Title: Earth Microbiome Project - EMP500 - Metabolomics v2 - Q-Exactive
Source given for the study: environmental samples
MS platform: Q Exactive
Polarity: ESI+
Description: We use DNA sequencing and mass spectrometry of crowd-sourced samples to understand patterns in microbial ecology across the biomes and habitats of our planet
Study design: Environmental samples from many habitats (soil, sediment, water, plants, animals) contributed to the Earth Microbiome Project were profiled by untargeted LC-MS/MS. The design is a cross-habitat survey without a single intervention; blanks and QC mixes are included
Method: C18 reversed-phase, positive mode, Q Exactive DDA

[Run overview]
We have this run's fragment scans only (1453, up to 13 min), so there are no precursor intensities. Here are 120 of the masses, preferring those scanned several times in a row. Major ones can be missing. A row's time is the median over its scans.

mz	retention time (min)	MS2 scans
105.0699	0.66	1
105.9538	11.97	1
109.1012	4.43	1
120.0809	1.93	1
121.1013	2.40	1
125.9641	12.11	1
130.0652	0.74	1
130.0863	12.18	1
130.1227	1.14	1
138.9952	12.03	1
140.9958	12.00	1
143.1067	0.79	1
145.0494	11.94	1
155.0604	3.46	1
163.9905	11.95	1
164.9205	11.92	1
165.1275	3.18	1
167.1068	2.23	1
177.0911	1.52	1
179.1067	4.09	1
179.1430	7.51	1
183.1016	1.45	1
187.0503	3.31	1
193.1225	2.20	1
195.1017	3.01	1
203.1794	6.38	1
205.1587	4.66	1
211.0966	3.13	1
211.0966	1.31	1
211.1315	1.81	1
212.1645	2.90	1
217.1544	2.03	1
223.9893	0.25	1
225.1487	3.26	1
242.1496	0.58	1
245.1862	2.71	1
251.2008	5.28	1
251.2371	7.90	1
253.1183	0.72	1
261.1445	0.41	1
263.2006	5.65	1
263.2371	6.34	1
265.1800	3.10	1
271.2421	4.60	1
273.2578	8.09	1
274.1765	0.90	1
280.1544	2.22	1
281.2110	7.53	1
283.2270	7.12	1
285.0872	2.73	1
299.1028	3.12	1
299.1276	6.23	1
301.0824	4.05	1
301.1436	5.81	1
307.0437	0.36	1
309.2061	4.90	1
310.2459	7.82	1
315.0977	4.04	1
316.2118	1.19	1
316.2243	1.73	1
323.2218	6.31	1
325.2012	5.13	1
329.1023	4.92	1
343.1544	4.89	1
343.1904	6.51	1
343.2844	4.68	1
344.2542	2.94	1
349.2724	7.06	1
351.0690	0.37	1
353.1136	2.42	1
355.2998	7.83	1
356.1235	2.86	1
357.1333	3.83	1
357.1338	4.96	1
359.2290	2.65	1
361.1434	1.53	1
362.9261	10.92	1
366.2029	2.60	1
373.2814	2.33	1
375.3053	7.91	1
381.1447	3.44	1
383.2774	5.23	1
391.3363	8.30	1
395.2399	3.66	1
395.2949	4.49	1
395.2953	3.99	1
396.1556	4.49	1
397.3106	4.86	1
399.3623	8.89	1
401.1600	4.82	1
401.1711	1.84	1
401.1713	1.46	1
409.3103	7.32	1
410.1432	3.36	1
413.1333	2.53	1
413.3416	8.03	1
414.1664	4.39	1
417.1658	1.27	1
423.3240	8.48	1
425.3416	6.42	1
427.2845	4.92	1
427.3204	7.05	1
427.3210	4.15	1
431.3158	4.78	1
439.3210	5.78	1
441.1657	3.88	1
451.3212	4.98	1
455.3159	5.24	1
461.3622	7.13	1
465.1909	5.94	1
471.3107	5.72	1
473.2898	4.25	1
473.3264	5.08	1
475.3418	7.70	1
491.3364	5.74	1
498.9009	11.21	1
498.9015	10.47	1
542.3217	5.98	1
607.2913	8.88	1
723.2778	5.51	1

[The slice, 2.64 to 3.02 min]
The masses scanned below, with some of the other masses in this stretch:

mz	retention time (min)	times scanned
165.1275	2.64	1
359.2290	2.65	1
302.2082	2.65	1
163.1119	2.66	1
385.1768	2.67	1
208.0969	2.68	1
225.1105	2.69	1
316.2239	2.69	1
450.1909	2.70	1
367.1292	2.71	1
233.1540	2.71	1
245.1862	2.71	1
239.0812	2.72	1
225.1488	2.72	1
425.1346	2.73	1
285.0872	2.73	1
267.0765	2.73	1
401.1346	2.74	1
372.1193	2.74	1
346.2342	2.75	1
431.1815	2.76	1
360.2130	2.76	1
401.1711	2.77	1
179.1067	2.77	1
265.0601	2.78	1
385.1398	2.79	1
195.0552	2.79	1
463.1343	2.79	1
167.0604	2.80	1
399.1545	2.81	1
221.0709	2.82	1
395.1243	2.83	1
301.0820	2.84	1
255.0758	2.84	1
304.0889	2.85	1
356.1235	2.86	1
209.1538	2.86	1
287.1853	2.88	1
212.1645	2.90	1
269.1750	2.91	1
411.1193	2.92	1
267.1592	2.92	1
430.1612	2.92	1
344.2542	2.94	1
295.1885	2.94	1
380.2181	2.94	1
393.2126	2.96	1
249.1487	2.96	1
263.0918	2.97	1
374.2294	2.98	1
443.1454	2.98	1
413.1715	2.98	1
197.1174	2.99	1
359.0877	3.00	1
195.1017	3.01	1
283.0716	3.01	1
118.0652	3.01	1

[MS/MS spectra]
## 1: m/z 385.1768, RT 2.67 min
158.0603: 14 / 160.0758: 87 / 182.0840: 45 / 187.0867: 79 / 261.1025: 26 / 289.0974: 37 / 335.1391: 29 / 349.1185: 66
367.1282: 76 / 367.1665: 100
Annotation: Losses from the precursor: H2O to 367.1665. Ranked ion formulas (unconfirmed): C16H30N2NaO5S+, score 0.39; C21H25N2O5+, score 0.28.

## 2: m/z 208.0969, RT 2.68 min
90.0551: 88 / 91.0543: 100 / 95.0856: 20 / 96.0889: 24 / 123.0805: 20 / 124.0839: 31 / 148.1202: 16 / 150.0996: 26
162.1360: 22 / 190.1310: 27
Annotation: C11H14NO3+; most likely C11H13NO3 as [M+H]+. No structure assigned. Confidence 0.98.
Possible structures for C11H13NO3 [M+H]+ (probability):
  phenylacetylalanine, CC(NC(=O)Cc1ccccc1)C(=O)O (0.35)
  other (0.65)
Peak formulas, by exact mass:
  m/z 123.0805 C8H11O+ (C3H3NO2 lost)
  m/z 95.0856 C7H11+
  m/z 91.0543 C7H7+
  m/z 90.0551 C3H8NO2+

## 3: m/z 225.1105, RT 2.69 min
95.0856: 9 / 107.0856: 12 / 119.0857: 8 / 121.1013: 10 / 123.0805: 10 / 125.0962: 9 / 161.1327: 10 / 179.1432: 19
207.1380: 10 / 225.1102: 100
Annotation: Tentative composition C10H18NaO4+. This spectrum alone may not be enough to confirm it. Confidence 0.53.
Peak formulas, by exact mass:
  m/z 225.1102 precursor
  m/z 125.0962 C8H13O+
  m/z 123.0805 C8H11O+
  m/z 119.0857 C9H11+
  m/z 107.0856 C8H11+
  m/z 95.0856 C7H11+

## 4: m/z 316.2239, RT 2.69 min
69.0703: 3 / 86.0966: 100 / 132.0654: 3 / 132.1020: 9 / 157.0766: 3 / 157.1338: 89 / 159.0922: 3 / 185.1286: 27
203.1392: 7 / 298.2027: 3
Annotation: C15H30N3O4+; most likely C15H29N3O4 as [M+H]+. No structure assigned. Confidence 0.98.
Possible structures for C15H29N3O4 [M+H]+ (probability):
  Ala-Ile-Ile, CCC(C)C(NC(=O)C(NC(=O)C(C)N)C(C)CC)C(=O)O (0.08)
  Ala-Ile-Leu, CCC(C)C(NC(=O)C(C)N)C(=O)NC(CC(C)C)C(=O)O (0.06)
  Ala-Leu-Ile, CCC(C)C(NC(=O)C(CC(C)C)NC(=O)C(C)N)C(=O)O (0.05)
  Ala-Leu-Leu, CC(C)CC(NC(=O)C(CC(C)C)NC(=O)C(C)N)C(=O)O (0.03)
  other (0.78)
Peak formulas, by exact mass:
  m/z 203.1392 C9H19N2O3+
  m/z 185.1286 C9H17N2O2+
  m/z 157.1338 C8H17N2O+
  m/z 132.1020 C6H14NO2+
  m/z 86.0966 C5H12N+

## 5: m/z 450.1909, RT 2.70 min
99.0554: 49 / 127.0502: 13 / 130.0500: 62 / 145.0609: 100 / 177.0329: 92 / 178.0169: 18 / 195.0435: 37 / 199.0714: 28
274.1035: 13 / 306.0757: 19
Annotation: C18H32N3O8S+; most likely C18H31N3O8S as [M+H]+. No structure assigned. Confidence 0.97. Likely class: Carboxylic acids and derivatives.
Peak formulas, by exact mass:
  m/z 306.0757 C10H16N3O6S+
  m/z 274.1035 C10H16N3O6+
  m/z 199.0714 C8H11N2O4+
  m/z 178.0169 C5H8NO4S+
  m/z 145.0609 C5H9N2O3+
  m/z 130.0500 C5H8NO3+
  m/z 127.0502 C5H7N2O2+
  m/z 99.0554 C4H7N2O+

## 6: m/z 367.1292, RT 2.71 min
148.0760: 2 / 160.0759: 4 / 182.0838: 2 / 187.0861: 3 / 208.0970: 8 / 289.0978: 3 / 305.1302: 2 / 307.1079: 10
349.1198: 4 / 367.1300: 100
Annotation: Tentative composition C20H19N2O5+. Confidence 0.70.
Peak formulas, by exact mass:
  m/z 367.1300 precursor
  m/z 307.1079 C18H15N2O3+ (C2H4O2 lost)
  m/z 289.0978 C18H13N2O2+ (C2H6O3 lost)
  m/z 208.0970 C11H14NO3+
  m/z 187.0861 C11H11N2O+
  m/z 182.0838 C12H10N2+•
  m/z 160.0759 C10H10NO+
  m/z 148.0760 C9H10NO+

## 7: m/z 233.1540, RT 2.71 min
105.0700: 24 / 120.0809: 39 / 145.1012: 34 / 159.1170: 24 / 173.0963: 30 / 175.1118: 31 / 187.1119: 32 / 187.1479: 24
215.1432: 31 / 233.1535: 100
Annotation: Losses from the precursor: H2O to 215.1432, CH2O2 to 187.1479, C2H6O to 187.1119. Fragments with one fitting formula: 159.1170 C12H15+, 105.0700 C8H9+.

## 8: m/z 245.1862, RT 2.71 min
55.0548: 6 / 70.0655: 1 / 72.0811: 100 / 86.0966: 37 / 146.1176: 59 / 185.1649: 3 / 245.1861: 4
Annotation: C12H25N2O3+; most likely C12H24N2O3 as [M+H]+. No structure assigned. Confidence 1.00. Likely class: Carboxylic acids and derivatives.
Peak formulas, by exact mass:
  m/z 245.1861 precursor
  m/z 146.1176 C7H16NO2+ (C5H9NO lost)
  m/z 86.0966 C5H12N+
  m/z 72.0811 C4H10N+
  m/z 55.0548 C4H7+

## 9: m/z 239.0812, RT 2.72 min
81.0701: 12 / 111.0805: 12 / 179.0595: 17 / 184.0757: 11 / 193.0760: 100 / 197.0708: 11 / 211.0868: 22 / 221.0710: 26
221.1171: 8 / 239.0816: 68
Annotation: Tentative composition C14H11N2O2+. Confidence 0.86.
Peak formulas, by exact mass:
  m/z 239.0816 precursor
  m/z 221.0710 C14H9N2O+ (H2O lost)
  m/z 211.0868 C13H11N2O+ (CO lost)
  m/z 197.0708 C12H9N2O+ (C2H2O lost)
  m/z 193.0760 C13H9N2+ (CH2O2 lost)
  m/z 184.0757 C12H10NO+ (C2HNO lost)
  m/z 179.0595 C12H7N2+ (C2H4O2 lost)

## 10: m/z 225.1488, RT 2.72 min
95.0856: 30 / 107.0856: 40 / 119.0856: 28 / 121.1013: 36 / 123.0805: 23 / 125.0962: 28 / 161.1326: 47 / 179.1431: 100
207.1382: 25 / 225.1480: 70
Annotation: C13H21O3+; most likely C13H20O3 as [M+H]+. No structure assigned. Confidence 0.80.
Peak formulas, by exact mass:
  m/z 225.1480 precursor
  m/z 207.1382 C13H19O2+ (H2O lost)
  m/z 179.1431 C12H19O+ (CH2O2 lost)
  m/z 161.1326 C12H17+ (CH2O2 + H2O lost)
  m/z 125.0962 C8H13O+
  m/z 123.0805 C8H11O+
  m/z 119.0856 C9H11+
  m/z 107.0856 C8H11+
  m/z 95.0856 C7H11+

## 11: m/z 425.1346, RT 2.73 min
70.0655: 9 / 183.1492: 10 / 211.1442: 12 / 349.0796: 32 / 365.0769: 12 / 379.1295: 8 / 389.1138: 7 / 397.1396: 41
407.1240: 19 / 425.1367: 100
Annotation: Tentative composition C22H21N2O7+. Confidence 0.87.
Peak formulas, by exact mass:
  m/z 425.1367 precursor
  m/z 407.1240 C22H19N2O6+ (H2O lost)
  m/z 397.1396 C21H21N2O6+ (CO lost)
  m/z 389.1138 C22H17N2O5+ (2 H2O lost)
  m/z 379.1295 C21H19N2O5+ (CH2O2 lost)
  m/z 365.0769 C19H13N2O6+ (C3H8O lost)
  m/z 70.0655 C4H8N+

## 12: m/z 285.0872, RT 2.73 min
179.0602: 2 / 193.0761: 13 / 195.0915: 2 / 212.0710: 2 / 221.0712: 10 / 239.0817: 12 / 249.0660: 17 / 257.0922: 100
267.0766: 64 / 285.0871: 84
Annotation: C15H13N2O4+; most likely C15H12N2O4 as [M+H]+. No structure assigned. Confidence 0.98.
Possible structures for C15H12N2O4 [M+H]+ (probability):
  1-(2-carboxyethyl)-3-carboxy-beta-carboline, O=C(O)CCc1nc(C(=O)O)cc2c1[nH]c1ccccc12 (0.48)
  other (0.52)
Peak formulas, by exact mass:
  m/z 285.0871 precursor
  m/z 267.0766 C15H11N2O3+ (H2O lost)
  m/z 257.0922 C14H13N2O3+ (CO lost)
  m/z 249.0660 C15H9N2O2+ (2 H2O lost)
  m/z 239.0817 C14H11N2O2+ (CH2O2 lost)
  m/z 221.0712 C14H9N2O+ (CH2O2 + H2O lost)
  m/z 193.0761 C13H9N2+ (C2H4O4 lost)

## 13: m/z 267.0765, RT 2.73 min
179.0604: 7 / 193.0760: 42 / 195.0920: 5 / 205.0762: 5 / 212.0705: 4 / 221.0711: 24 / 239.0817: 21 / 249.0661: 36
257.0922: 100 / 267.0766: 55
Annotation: Elutes with scan 12, and the two masses fit one molecule, C15H12N2O4, as [M+H]+ there and [M+H-H2O]+ here. That would make the ion C15H11N2O3+.
Peak formulas, by exact mass:
  m/z 267.0766 precursor
  m/z 249.0661 C15H9N2O2+ (H2O lost)
  m/z 239.0817 C14H11N2O2+ (CO lost)
  m/z 221.0711 C14H9N2O+ (CH2O2 lost)
  m/z 212.0705 C13H10NO2+ (C2HNO lost)
  m/z 205.0762 C14H9N2+ (CH2O3 lost)
  m/z 195.0920 C13H11N2+ (C2O3 lost)
  m/z 193.0760 C13H9N2+ (C2H2O3 lost)
  m/z 179.0604 C12H7N2+ (C3H4O3 lost)

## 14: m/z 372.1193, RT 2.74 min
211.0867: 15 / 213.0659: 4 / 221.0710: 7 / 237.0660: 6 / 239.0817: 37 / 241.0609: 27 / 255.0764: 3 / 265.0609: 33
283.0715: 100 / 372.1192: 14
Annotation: C18H18N3O6+; most likely C18H17N3O6 as [M+H]+. No structure assigned. Confidence 0.99.
Possible structures for C18H17N3O6 [M+H]+ (probability):
  CC(NC(=O)CC(O)c1nc(C(=O)O)cc2c1[nH]c1ccccc12)C(=O)O (in silico) (0.18)
  other (0.82)
Peak formulas, by exact mass:
  m/z 372.1192 precursor
  m/z 283.0715 C15H11N2O4+ (C3H7NO2 lost)
  m/z 265.0609 C15H9N2O3+
  m/z 241.0609 C13H9N2O3+
  m/z 239.0817 C14H11N2O2+
  m/z 237.0660 C14H9N2O2+
  m/z 221.0710 C14H9N2O+
  m/z 213.0659 C12H9N2O2+
  m/z 211.0867 C13H11N2O+

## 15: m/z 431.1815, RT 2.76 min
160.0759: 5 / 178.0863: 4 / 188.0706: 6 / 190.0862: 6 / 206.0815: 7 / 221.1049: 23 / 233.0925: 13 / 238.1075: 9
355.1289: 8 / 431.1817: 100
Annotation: Tentative composition C22H27N2O7+. Confidence 0.85.
Peak formulas, by exact mass:
  m/z 431.1817 precursor
  m/z 355.1289 C19H19N2O5+ (C3H8O2 lost)
  m/z 238.1075 C12H16NO4+
  m/z 233.0925 C12H13N2O3+
  m/z 221.1049 C12H15NO3+•
  m/z 206.0815 C11H12NO3+
  m/z 190.0862 C11H12NO2+
  m/z 188.0706 C11H10NO2+
  m/z 178.0863 C10H12NO2+
  m/z 160.0759 C10H10NO+

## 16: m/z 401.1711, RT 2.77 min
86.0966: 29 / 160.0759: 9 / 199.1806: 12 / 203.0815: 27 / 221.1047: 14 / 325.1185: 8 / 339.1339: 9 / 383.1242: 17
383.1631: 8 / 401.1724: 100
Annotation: Tentative composition C21H25N2O6+. Confidence 0.57.
Peak formulas, by exact mass:
  m/z 401.1724 precursor
  m/z 339.1339 C19H19N2O4+ (C2H6O2 lost)
  m/z 325.1185 C18H17N2O4+ (C3H8O2 lost)
  m/z 221.1047 C12H15NO3+•
  m/z 203.0815 C11H11N2O2+
  m/z 160.0759 C10H10NO+
  m/z 86.0966 C5H12N+

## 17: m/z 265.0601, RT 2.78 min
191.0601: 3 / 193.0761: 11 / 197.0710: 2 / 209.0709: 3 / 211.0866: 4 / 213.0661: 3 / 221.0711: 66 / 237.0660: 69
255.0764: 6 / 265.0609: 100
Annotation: Losses from the precursor: CO to 237.0660, CO2 to 221.0711. Ranked ion formulas (unconfirmed): C7H13N4O5S+, score 0.14.

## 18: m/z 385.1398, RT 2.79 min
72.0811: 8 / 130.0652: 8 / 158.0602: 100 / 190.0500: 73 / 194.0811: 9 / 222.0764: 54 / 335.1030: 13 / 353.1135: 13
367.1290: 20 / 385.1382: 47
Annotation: C20H21N2O6+; most likely C20H20N2O6 as [M+H]+. No structure assigned. Confidence 0.83.
Peak formulas, by exact mass:
  m/z 385.1382 precursor
  m/z 367.1290 C20H19N2O5+ (H2O lost)
  m/z 353.1135 C19H17N2O5+ (CH4O lost)
  m/z 335.1030 C19H15N2O4+
  m/z 222.0764 C11H12NO4+
  m/z 194.0811 C10H12NO3+
  m/z 190.0500 C10H8NO3+
  m/z 158.0602 C10H8NO+
  m/z 130.0652 C9H8N+
  m/z 72.0811 C4H10N+

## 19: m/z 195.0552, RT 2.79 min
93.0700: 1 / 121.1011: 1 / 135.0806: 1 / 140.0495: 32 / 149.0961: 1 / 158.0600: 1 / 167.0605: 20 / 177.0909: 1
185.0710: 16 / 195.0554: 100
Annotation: The ion is C12H7N2O+. Another ion of the same compound would help confirm this. Confidence 0.93.
Peak formulas, by exact mass:
  m/z 195.0554 precursor
  m/z 167.0605 C11H7N2+ (CO lost)
  m/z 140.0495 C10H6N+ (C2HNO lost)

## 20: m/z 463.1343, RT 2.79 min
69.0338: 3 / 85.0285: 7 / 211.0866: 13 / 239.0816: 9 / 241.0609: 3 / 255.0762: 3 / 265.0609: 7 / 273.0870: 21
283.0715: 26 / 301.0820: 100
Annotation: Tentative composition C21H23N2O10+. Another ion of the same compound would help confirm this. Confidence 0.50.
Peak formulas, by exact mass:
  m/z 301.0820 C15H13N2O5+
  m/z 283.0715 C15H11N2O4+
  m/z 273.0870 C14H13N2O4+
  m/z 265.0609 C15H9N2O3+
  m/z 239.0816 C14H11N2O2+
  m/z 211.0866 C13H11N2O+
  m/z 85.0285 C4H5O2+

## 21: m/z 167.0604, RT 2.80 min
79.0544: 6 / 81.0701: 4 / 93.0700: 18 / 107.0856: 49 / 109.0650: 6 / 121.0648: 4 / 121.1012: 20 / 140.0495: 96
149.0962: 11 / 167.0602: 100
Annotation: Losses from the precursor: HCN to 140.0495. Fragments with one fitting formula: 107.0856 C8H11+, 93.0700 C7H9+.

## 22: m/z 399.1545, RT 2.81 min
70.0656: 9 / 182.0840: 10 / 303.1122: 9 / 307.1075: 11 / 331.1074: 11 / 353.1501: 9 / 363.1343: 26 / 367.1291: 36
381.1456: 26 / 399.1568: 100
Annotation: Tentative composition C21H23N2O6+. Confidence 0.54.
Peak formulas, by exact mass:
  m/z 399.1568 precursor
  m/z 381.1456 C21H21N2O5+ (H2O lost)
  m/z 367.1291 C20H19N2O5+ (CH4O lost)
  m/z 363.1343 C21H19N2O4+ (2 H2O lost)
  m/z 353.1501 C20H21N2O4+ (CH2O2 lost)
  m/z 331.1074 C20H15N2O3+
  m/z 307.1075 C18H15N2O3+ (C3H8O3 lost)
  m/z 303.1122 C19H15N2O2+
  m/z 182.0840 C12H10N2+•
  m/z 70.0656 C4H8N+

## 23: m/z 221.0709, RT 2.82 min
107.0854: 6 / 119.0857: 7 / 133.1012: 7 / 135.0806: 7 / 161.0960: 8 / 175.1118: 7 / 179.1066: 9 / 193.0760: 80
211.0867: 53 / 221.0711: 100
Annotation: Tentative composition C14H9N2O+. Confidence 0.66.
Peak formulas, by exact mass:
  m/z 221.0711 precursor
  m/z 193.0760 C13H9N2+ (CO lost)

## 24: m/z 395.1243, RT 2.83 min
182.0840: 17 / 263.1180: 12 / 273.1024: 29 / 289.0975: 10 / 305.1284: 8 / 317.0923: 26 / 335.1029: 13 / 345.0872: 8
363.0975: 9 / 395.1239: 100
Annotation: C21H19N2O6+; most likely C21H18N2O6 as [M+H]+. No structure assigned. Confidence 0.95.
Peak formulas, by exact mass:
  m/z 395.1239 precursor
  m/z 363.0975 C20H15N2O5+ (CH4O lost)
  m/z 345.0872 C20H13N2O4+
  m/z 335.1029 C19H15N2O4+ (C2H4O2 lost)
  m/z 317.0923 C19H13N2O3+ (C2H6O3 lost)
  m/z 305.1284 C19H17N2O2+ (C2H2O4 lost)
  m/z 289.0975 C18H13N2O2+
  m/z 273.1024 C18H13N2O+
  m/z 263.1180 C17H15N2O+
  m/z 182.0840 C12H10N2+•

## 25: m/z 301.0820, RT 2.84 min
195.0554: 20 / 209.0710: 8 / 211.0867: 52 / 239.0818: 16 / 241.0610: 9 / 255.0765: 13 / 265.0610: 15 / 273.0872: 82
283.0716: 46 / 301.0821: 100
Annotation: The ion is C15H13N2O5+. Confidence 1.00. Likely class: Harmala alkaloids.
Peak formulas, by exact mass:
  m/z 301.0821 precursor
  m/z 283.0716 C15H11N2O4+ (H2O lost)
  m/z 273.0872 C14H13N2O4+ (CO lost)
  m/z 265.0610 C15H9N2O3+ (2 H2O lost)
  m/z 255.0765 C14H11N2O3+ (CH2O2 lost)
  m/z 241.0610 C13H9N2O3+ (C2H4O2 lost)
  m/z 239.0818 C14H11N2O2+ (CH2O3 lost)
  m/z 211.0867 C13H11N2O+ (C2H2O4 lost)
  m/z 209.0710 C13H9N2O+ (C2H4O4 lost)
  m/z 195.0554 C12H7N2O+

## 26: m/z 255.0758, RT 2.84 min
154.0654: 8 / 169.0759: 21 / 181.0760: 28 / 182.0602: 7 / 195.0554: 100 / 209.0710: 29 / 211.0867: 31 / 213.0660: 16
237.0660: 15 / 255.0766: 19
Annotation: C14H11N2O3+; most likely C14H10N2O3 as [M+H]+. No structure assigned. Confidence 0.78.
Peak formulas, by exact mass:
  m/z 255.0766 precursor
  m/z 237.0660 C14H9N2O2+ (H2O lost)
  m/z 213.0660 C12H9N2O2+ (C2H2O lost)
  m/z 211.0867 C13H11N2O+ (CO2 lost)
  m/z 209.0710 C13H9N2O+ (CH2O2 lost)
  m/z 195.0554 C12H7N2O+ (C2H4O2 lost)
  m/z 182.0602 C12H8NO+ (C2H3NO2 lost)
  m/z 181.0760 C12H9N2+ (C2H2O3 lost)
  m/z 169.0759 C11H9N2+ (C3H2O3 lost)
  m/z 154.0654 C11H8N+

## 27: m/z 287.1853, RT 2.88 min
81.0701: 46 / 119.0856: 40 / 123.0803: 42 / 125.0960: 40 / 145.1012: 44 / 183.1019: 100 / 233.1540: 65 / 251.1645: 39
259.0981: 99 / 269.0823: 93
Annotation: Losses from the precursor: 2 H2O to 251.1645, 3 H2O to 233.1540. Fragments with one fitting formula: 125.0960 C8H13O+, 123.0803 C8H11O+, 81.0701 C6H9+.

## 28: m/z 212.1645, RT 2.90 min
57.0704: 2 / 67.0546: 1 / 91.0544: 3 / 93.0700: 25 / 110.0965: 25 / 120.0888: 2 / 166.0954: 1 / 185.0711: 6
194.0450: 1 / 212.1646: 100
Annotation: C12H22NO2+; most likely C12H21NO2 as [M+H]+. No structure assigned. Confidence 0.91.
Peak formulas, by exact mass:
  m/z 212.1646 precursor
  m/z 110.0965 C7H12N+
  m/z 93.0700 C7H9+
  m/z 91.0544 C7H7+
  m/z 67.0546 C5H7+
  m/z 57.0704 C4H9+

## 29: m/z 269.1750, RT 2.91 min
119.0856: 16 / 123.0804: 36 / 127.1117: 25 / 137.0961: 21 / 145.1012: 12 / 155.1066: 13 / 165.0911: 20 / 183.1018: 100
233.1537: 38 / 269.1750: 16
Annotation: The ion is C15H25O4+. Confidence 1.00.
Peak formulas, by exact mass:
  m/z 269.1750 precursor
  m/z 233.1537 C15H21O2+ (2 H2O lost)
  m/z 183.1018 C10H15O3+ (C5H10O lost)
  m/z 165.0911 C10H13O2+
  m/z 155.1066 C9H15O2+
  m/z 137.0961 C9H13O+
  m/z 127.1117 C8H15O+
  m/z 123.0804 C8H11O+
  m/z 119.0856 C9H11+

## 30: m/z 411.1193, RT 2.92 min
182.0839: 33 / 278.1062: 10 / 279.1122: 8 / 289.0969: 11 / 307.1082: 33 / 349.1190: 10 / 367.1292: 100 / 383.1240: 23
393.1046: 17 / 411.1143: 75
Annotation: Losses from the precursor: CO to 383.1240, CO2 to 367.1292.

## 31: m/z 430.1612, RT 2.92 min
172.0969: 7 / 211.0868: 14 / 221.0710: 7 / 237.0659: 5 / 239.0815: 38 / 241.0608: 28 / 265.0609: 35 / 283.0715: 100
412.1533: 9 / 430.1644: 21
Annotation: Ranked ion formulas (unconfirmed): C21H24N3O7+, score 0.88. The first would be C21H23N3O7 as [M+H]+. If C21H24N3O7+: assigned ions: 283.0715 C15H11N2O4+, 265.0609 C15H9N2O3+, 241.0608 C13H9N2O3+, 239.0815 C14H11N2O2+, 237.0659 C14H9N2O2+, 221.0710 C14H9N2O+, 211.0868 C13H11N2O+, 172.0969 C8H14NO3+.

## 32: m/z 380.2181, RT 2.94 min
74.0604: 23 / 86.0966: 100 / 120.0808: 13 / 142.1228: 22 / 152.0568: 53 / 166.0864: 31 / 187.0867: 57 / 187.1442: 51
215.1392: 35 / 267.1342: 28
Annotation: C19H30N3O5+; most likely C19H29N3O5 as [M+H]+. No structure assigned. Confidence 0.98. Likely class: Polypeptides.
Possible structures for C19H29N3O5 [M+H]+ (probability):
  Ile-Thr-Phe, CCC(C)C(N)C(=O)NC(C(=O)NC(Cc1ccccc1)C(=O)O)C(C)O (0.49)
  other (0.51)
Peak formulas, by exact mass:
  m/z 267.1342 C13H19N2O4+
  m/z 215.1392 C10H19N2O3+
  m/z 187.1442 C9H19N2O2+
  m/z 187.0867 C11H11N2O+
  m/z 166.0864 C9H12NO2+
  m/z 142.1228 C8H16NO+
  m/z 120.0808 C8H10N+
  m/z 86.0966 C5H12N+
  m/z 74.0604 C3H8NO+

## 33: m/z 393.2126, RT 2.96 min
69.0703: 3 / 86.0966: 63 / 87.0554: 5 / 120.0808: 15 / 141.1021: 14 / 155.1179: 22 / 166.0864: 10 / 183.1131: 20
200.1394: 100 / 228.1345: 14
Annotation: [M+H]+ of C19H28N4O5; a weak lead is Asn-Ile-Phe, CCC(C)C(NC(=O)C(N)CC(N)=O)C(=O)NC(Cc1ccccc1)C(=O)O or something close to it. Confidence 0.52. Likely class: Polypeptides.
Possible structures for C19H28N4O5 [M+H]+ (probability):
  Asn-Ile-Phe, CCC(C)C(NC(=O)C(N)CC(N)=O)C(=O)NC(Cc1ccccc1)C(=O)O (0.09)
  Asn-Leu-Phe, CC(C)CC(NC(=O)C(N)CC(N)=O)C(=O)NC(Cc1ccccc1)C(=O)O (0.08)
  other (0.83)
Peak formulas, by exact mass:
  m/z 228.1345 C10H18N3O3+
  m/z 200.1394 C9H18N3O2+
  m/z 183.1131 C9H15N2O2+
  m/z 166.0864 C9H12NO2+
  m/z 155.1179 C8H15N2O+
  m/z 141.1021 C7H13N2O+
  m/z 120.0808 C8H10N+
  m/z 87.0554 C3H7N2O+
  m/z 86.0966 C5H12N+

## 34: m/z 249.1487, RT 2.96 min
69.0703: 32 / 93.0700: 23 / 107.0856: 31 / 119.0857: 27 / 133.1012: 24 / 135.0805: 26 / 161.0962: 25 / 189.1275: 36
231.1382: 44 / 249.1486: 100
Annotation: The ion is C15H21O3+. Confidence 1.00.
Peak formulas, by exact mass:
  m/z 249.1486 precursor
  m/z 231.1382 C15H19O2+ (H2O lost)
  m/z 189.1275 C13H17O+ (C2H4O2 lost)
  m/z 161.0962 C11H13O+ (C4H8O2 lost)
  m/z 135.0805 C9H11O+
  m/z 119.0857 C9H11+
  m/z 107.0856 C8H11+
  m/z 93.0700 C7H9+
  m/z 69.0703 C5H9+

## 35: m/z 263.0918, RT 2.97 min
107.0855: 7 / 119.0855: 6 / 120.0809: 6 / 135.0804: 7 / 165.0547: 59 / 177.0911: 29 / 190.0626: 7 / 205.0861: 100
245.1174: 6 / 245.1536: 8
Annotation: Losses from the precursor: C3H2O3 to 177.0911. Ranked ion formulas (unconfirmed): C14H15O5+, score 0.83. The first would be C14H14O5 as [M+H]+. If C14H15O5+: assigned product ions: 205.0861 C12H13O3+, 177.0911 C11H13O2+, 165.0547 C9H9O3+, 135.0804 C9H11O+, 119.0855 C9H11+, 107.0855 C8H11+.

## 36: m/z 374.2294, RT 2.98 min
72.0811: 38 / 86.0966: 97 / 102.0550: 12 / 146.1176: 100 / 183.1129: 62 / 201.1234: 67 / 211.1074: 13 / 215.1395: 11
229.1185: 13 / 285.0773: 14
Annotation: C17H32N3O6+; most likely C17H31N3O6 as [M+H]+. No structure assigned. Confidence 0.99. Likely class: Polypeptides.
Peak formulas, by exact mass:
  m/z 229.1185 C10H17N2O4+
  m/z 215.1395 C10H19N2O3+
  m/z 211.1074 C10H15N2O3+
  m/z 201.1234 C9H17N2O3+
  m/z 183.1129 C9H15N2O2+
  m/z 146.1176 C7H16NO2+
  m/z 102.0550 C4H8NO2+
  m/z 86.0966 C5H12N+
  m/z 72.0811 C4H10N+

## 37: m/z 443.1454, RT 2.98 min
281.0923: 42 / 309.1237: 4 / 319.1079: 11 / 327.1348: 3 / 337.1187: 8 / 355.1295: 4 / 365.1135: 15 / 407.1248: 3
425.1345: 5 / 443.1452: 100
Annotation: C22H23N2O8+; most likely C22H22N2O8 as [M+H]+. No structure assigned. Confidence 0.82.
Possible structures for C22H22N2O8 [M+H]+ (probability):
  COC(=O)C1(O)C(=O)C23C(O)CC14Nc1c(ccc5c1OCO5)C41CCN(CC4OC42)C31 (in silico) (0.14)
  COC(=O)C1(O)C(=O)C23CC(O)C14Nc1c(ccc5c1OCO5)C41CCN(CC4OC42)C31 (in silico) (0.04)
  COC(=O)C1(O)C(=O)C23CCC14Nc1c(cc(O)c5c1OCO5)C41CCN(CC4OC42)C31 (in silico) (0.03)
  other (0.79)
Peak formulas, by exact mass:
  m/z 443.1452 precursor
  m/z 425.1345 C22H21N2O7+ (H2O lost)
  m/z 407.1248 C22H19N2O6+ (2 H2O lost)
  m/z 365.1135 C20H17N2O5+ (C2H6O3 lost)
  m/z 355.1295 C19H19N2O5+ (C3H4O3 lost)
  m/z 337.1187 C19H17N2O4+
  m/z 327.1348 C18H19N2O4+
  m/z 319.1079 C19H15N2O3+
  m/z 309.1237 C18H17N2O3+
  m/z 281.0923 C16H13N2O3+

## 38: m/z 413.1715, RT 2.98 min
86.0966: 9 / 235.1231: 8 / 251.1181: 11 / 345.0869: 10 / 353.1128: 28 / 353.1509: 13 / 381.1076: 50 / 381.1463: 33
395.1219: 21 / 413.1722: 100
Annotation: Tentative composition C22H25N2O6+. This scan alone may not settle the call.

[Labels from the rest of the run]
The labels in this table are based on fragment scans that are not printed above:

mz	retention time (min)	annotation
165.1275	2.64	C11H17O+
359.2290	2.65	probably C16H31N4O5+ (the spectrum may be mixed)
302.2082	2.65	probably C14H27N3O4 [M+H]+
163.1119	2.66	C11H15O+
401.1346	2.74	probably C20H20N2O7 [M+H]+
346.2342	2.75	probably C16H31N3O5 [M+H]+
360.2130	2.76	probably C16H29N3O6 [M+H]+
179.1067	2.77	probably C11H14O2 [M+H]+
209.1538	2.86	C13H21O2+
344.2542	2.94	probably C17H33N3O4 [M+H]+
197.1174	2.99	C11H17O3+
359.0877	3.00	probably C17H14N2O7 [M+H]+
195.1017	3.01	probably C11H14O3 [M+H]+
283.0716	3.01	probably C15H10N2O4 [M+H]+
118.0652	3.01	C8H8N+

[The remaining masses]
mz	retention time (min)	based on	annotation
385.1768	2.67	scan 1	unknown
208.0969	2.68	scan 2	probably C11H13NO3 [M+H]+
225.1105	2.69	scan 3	tentatively C10H18NaO4+
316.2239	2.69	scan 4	probably C15H29N3O4 [M+H]+
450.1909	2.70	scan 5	probably C18H31N3O8S [M+H]+
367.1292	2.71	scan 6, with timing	probably [M+H-H2O]+ of the molecule that gives 385.1398 (C20H20N2O6)
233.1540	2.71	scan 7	unknown
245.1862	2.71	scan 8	probably C12H24N2O3 [M+H]+
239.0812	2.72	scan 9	tentatively C14H11N2O2+
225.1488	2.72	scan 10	probably C13H20O3 [M+H]+
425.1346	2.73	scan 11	tentatively C22H21N2O7+
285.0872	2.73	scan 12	probably C15H12N2O4 [M+H]+
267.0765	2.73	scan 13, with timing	probably [M+H-H2O]+ of the molecule that gives 285.0872 (C15H12N2O4)
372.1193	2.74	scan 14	probably C18H17N3O6 [M+H]+
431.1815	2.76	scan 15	tentatively C22H27N2O7+
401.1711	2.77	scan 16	tentatively C21H25N2O6+
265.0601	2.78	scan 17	unknown
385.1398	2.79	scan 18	probably C20H20N2O6 [M+H]+
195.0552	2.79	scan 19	probably C12H7N2O+
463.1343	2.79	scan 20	tentatively C21H23N2O10+
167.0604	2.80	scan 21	unknown
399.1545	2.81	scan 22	tentatively C21H23N2O6+
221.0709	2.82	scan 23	tentatively C14H9N2O+
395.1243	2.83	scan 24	probably C21H18N2O6 [M+H]+
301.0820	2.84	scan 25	C15H13N2O5+
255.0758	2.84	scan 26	probably C14H10N2O3 [M+H]+
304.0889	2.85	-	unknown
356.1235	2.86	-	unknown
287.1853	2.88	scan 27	unknown
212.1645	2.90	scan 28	probably C12H21NO2 [M+H]+
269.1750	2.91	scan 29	C15H25O4+
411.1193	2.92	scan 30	unknown
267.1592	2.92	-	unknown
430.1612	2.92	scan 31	unknown
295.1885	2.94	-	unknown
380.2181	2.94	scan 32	probably C19H29N3O5 [M+H]+
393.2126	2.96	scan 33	tentatively Asn-Ile-Phe or an isomer, C19H28N4O5 [M+H]+
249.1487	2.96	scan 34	C15H21O3+
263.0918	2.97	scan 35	unknown
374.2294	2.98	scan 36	probably C17H31N3O6 [M+H]+
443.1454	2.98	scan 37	probably C22H22N2O8 [M+H]+
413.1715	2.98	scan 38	tentatively C22H25N2O6+

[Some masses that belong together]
- At 2.73 min, 2 masses probably come from one molecule, C15H12N2O4: 285.0872 [M+H]+ and 267.0765 [M+H-H2O]+.
- At 2.79 min, 2 masses probably come from one molecule, C20H20N2O6: 385.1398 [M+H]+ and 367.1292 [M+H-H2O]+.